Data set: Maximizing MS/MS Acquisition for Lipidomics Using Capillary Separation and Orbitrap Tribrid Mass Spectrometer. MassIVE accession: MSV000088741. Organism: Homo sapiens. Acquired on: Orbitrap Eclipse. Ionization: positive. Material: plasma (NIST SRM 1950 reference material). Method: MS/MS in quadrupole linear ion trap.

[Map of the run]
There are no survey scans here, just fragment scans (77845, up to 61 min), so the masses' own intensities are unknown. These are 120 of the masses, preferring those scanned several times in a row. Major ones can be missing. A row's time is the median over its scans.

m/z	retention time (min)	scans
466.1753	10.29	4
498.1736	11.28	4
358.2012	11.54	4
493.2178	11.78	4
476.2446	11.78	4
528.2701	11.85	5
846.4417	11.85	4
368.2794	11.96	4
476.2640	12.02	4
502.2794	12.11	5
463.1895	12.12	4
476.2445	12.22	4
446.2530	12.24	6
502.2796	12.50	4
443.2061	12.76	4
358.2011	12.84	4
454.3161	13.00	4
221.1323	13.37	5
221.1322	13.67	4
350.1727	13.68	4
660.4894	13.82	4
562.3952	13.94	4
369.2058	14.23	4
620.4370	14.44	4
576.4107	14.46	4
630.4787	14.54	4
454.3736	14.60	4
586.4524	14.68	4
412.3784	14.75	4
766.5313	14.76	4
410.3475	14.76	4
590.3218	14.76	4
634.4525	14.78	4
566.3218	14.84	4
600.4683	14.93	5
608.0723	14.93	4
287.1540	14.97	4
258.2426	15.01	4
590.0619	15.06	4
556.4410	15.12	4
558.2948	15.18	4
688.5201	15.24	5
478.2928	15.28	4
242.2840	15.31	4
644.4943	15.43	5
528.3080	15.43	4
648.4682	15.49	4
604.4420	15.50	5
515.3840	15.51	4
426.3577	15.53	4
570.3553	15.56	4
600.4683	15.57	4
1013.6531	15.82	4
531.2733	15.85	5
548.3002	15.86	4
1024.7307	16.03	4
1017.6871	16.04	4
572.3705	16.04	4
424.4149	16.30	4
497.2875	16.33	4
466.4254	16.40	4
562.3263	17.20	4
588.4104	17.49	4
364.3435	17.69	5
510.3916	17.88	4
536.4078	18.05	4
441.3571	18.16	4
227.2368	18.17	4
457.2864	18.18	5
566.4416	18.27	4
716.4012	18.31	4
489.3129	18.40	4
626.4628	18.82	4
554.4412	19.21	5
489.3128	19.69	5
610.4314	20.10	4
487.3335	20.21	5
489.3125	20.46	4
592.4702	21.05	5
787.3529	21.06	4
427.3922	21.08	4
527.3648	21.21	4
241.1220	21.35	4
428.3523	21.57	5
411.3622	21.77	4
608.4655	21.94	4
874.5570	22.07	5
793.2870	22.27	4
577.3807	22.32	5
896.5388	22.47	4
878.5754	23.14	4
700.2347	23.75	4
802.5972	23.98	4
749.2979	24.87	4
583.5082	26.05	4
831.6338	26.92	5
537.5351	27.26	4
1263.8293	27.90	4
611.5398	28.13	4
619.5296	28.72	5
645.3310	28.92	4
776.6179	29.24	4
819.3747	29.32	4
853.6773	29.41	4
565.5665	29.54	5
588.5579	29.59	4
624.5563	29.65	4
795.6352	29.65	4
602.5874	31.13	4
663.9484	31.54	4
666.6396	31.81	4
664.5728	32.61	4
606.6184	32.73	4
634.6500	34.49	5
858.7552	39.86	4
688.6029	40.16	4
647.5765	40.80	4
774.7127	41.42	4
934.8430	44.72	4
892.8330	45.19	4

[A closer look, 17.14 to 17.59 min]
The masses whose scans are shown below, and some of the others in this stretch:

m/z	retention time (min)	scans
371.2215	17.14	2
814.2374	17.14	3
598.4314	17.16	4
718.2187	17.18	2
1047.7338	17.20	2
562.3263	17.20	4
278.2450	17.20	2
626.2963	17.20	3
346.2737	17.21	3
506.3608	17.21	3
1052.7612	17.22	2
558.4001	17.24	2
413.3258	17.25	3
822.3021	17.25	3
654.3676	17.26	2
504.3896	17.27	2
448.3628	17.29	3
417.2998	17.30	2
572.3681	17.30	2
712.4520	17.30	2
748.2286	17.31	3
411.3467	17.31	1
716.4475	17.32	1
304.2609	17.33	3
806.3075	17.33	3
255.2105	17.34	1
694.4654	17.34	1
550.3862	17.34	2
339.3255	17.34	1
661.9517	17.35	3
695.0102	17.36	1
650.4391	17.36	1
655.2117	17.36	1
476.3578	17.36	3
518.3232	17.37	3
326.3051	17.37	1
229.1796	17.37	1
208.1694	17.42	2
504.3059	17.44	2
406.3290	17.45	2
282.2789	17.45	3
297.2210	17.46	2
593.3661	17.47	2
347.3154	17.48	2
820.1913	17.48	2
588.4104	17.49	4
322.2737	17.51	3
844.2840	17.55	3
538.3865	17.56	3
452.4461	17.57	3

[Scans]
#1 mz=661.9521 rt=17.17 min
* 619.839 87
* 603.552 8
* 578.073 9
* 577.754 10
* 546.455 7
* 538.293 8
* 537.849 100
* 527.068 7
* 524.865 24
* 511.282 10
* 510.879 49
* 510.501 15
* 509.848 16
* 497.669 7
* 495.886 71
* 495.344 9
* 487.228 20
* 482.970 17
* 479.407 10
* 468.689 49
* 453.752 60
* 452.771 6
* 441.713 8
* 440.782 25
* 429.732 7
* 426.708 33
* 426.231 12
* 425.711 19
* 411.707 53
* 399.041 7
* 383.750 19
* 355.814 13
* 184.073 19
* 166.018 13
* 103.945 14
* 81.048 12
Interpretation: Likely inorganic or metal-containing ion.

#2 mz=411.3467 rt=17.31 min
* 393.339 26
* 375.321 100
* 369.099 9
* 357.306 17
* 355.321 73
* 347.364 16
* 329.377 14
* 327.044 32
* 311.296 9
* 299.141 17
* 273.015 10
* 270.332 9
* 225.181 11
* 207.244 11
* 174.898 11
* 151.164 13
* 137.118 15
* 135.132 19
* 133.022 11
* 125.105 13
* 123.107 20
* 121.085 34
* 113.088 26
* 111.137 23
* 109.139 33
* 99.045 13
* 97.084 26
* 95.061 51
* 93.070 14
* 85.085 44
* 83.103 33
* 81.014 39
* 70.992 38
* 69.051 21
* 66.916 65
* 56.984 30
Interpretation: Ion formula probably C25H47O4+.

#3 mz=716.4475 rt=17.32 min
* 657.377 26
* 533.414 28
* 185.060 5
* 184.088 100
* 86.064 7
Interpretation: Tentatively the lipid PS 29:0 (C35H68NO10P, [M+Na]+). Another ion of the same compound would help confirm this.
Peak assignments: 185.060: C12H9O2+

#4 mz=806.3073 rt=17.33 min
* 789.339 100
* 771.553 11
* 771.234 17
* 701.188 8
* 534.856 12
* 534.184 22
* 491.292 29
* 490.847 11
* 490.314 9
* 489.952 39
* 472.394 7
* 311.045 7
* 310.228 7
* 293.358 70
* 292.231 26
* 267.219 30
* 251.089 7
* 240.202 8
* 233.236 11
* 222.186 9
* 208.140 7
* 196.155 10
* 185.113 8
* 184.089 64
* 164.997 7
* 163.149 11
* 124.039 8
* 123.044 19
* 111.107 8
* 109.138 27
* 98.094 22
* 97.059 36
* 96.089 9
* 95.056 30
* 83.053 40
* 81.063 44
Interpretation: Not annotated.

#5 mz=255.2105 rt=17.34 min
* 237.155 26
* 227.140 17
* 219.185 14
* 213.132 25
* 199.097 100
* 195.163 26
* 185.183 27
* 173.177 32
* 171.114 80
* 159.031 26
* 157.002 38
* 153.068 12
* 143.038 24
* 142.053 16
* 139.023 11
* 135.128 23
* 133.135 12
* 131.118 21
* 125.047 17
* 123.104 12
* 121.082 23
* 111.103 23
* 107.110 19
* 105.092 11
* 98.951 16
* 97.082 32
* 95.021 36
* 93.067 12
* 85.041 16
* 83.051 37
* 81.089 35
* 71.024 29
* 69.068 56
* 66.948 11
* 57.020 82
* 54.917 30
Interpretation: Unassigned.

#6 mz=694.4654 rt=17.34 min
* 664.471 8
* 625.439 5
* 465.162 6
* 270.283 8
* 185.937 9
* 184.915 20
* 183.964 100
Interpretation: Comes out with scan 3, and the two masses fit one molecule, C35H68NO10P, as [M+Na]+ there and [M+H]+ here. Tentatively the lipid PS 29:0 (C35H68NO10P, [M+H]+). This scan alone may not settle the call.
Peak assignments: 183.964: C2H3NO7P+

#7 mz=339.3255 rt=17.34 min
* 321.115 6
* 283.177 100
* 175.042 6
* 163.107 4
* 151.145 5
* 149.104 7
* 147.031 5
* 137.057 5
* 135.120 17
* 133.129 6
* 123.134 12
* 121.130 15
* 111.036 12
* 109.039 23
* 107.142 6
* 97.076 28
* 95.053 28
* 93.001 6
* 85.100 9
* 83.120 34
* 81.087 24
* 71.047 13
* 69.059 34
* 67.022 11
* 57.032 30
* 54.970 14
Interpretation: No annotation.

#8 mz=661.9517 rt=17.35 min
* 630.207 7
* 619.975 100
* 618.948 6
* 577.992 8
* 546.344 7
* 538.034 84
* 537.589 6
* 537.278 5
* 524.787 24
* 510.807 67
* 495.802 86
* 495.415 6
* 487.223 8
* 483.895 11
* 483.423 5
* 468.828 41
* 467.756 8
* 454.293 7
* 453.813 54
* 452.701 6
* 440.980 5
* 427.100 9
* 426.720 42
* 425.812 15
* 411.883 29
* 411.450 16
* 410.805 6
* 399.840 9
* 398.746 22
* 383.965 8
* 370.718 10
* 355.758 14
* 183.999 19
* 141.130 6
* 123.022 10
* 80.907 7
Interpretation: Likely inorganic or metal-containing ion.

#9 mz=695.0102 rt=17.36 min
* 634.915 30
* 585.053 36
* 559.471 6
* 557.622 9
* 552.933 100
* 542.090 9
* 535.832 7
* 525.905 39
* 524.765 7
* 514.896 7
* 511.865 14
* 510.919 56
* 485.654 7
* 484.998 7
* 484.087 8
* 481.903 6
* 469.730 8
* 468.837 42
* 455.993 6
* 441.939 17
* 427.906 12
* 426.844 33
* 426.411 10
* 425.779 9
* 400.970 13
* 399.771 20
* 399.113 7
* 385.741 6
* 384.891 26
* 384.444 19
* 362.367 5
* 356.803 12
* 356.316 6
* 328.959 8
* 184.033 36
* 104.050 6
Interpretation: Likely inorganic or metal-containing ion.

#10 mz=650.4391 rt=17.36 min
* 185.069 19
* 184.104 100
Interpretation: Composition C33H65NO9P+; not identified further. This scan alone may not settle the call. Some main peaks are unassigned, so the spectrum may be mixed.

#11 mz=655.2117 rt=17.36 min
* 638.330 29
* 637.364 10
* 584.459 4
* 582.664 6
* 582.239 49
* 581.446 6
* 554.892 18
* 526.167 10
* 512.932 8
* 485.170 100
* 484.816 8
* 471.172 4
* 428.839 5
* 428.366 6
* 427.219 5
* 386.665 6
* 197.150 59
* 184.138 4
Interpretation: Losses from the precursor: C5H7NO3 to 526.167. Tentative formulas, best first: C31H40N2NaO8S2+ 0.11.

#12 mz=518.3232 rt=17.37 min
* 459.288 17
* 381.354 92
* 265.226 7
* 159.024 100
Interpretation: Ion formula probably C24H50NNaO7P+. This scan alone may not settle the call.

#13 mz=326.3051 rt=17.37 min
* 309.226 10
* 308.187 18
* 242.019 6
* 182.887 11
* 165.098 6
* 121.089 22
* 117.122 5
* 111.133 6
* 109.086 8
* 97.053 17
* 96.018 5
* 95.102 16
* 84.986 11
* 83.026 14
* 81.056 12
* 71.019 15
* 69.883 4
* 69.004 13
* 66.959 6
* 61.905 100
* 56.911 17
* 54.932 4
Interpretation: Ion formula probably C20H40NO2+. Some main peaks are unassigned, so the spectrum may be mixed.

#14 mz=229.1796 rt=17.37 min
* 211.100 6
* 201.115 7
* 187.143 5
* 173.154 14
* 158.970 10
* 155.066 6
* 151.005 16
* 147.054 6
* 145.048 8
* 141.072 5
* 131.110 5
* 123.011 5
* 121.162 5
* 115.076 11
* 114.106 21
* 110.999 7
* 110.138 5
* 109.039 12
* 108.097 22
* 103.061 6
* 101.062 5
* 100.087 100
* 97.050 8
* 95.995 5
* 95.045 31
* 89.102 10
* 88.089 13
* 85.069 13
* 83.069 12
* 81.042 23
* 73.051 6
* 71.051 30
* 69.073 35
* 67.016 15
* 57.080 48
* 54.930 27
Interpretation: Not annotated.

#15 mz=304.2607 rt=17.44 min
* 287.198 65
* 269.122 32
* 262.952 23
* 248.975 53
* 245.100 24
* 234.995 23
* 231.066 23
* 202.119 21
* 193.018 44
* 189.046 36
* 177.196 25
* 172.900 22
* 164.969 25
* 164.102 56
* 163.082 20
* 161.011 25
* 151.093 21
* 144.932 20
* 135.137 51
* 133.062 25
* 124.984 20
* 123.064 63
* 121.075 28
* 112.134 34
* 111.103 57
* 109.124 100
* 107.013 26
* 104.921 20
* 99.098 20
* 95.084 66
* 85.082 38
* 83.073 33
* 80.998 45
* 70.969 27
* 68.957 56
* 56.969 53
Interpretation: Ion formula probably C18H35NNaO+. Another ion of the same compound would help confirm this. Some main peaks are unassigned, so the spectrum may be mixed.

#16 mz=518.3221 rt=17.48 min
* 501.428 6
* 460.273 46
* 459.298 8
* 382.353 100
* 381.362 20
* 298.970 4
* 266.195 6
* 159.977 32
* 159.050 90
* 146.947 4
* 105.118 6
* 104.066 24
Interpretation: Ion formula probably C24H50NNaO7P+. This scan alone may not settle the call.

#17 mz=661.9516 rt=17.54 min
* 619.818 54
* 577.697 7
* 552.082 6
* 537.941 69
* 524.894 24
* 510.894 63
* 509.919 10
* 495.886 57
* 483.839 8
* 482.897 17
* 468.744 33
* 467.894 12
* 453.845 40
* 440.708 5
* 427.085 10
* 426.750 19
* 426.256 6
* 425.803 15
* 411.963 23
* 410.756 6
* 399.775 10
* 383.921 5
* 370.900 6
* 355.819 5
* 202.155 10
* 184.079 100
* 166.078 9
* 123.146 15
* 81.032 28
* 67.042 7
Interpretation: Likely inorganic or metal-containing ion.

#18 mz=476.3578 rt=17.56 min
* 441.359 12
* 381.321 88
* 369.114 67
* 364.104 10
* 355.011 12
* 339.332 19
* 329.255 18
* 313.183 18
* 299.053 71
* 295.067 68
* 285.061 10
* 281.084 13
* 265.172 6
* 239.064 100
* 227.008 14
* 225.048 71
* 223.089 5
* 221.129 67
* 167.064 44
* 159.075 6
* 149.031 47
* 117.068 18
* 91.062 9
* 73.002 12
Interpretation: Likely siloxane background ion. This scan alone may not settle the call.

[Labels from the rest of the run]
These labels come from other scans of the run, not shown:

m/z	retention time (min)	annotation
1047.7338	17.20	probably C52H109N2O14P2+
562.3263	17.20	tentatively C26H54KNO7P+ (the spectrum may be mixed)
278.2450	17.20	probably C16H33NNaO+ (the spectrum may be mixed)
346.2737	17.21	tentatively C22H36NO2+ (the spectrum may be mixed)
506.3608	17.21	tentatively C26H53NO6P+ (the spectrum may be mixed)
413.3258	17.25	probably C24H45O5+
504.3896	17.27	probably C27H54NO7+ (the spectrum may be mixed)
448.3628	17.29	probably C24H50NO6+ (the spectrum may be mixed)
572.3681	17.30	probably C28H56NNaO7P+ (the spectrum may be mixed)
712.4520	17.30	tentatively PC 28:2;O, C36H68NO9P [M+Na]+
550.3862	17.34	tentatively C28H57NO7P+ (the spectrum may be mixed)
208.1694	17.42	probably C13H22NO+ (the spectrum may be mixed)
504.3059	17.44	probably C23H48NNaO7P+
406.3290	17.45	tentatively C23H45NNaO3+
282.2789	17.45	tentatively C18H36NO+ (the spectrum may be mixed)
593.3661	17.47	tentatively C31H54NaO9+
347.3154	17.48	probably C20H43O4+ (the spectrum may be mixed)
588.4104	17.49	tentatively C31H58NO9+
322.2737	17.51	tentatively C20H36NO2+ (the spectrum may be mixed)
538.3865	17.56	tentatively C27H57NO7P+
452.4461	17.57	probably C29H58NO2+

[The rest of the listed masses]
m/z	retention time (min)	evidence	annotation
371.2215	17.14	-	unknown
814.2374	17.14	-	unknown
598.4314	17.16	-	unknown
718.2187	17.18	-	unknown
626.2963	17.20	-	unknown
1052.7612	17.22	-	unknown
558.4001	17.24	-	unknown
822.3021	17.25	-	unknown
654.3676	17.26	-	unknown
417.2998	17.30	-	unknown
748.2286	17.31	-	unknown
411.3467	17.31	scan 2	tentatively C25H47O4+
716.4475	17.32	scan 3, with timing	probably [M+Na]+ of the molecule that gives 694.4654 (tentatively PS 29:0)
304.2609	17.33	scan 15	tentatively C18H35NNaO+ (the spectrum may be mixed)
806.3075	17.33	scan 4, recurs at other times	unknown (perhaps background, or a peak's tail)
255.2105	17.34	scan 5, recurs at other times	unknown (perhaps background, or a peak's tail)
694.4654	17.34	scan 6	tentatively PS 29:0, C35H68NO10P [M+H]+
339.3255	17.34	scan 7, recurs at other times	unknown (perhaps background, or a peak's tail)
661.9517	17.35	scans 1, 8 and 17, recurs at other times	probably an inorganic or metal-containing ion (perhaps background, or a peak's tail)
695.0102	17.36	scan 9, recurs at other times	probably an inorganic or metal-containing ion (perhaps background, or a peak's tail)
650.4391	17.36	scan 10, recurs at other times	probably C33H65NO9P+ (the spectrum may be mixed) (perhaps background, or a peak's tail)
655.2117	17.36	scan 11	unknown
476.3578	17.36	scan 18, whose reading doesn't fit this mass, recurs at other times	unknown (perhaps background, or a peak's tail)
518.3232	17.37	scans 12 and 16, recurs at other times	tentatively C24H50NNaO7P+ (perhaps background, or a peak's tail)
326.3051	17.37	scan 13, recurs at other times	tentatively C20H40NO2+ (the spectrum may be mixed) (perhaps background, or a peak's tail)
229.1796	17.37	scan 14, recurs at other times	unknown (perhaps background, or a peak's tail)
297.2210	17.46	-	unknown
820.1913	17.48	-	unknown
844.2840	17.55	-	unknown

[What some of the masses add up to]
- At 17.34 min, 2 masses probably come from one molecule, tentatively PS 29:0 (C35H68NO10P): 694.4654 [M+H]+ and 716.4475 [M+Na]+.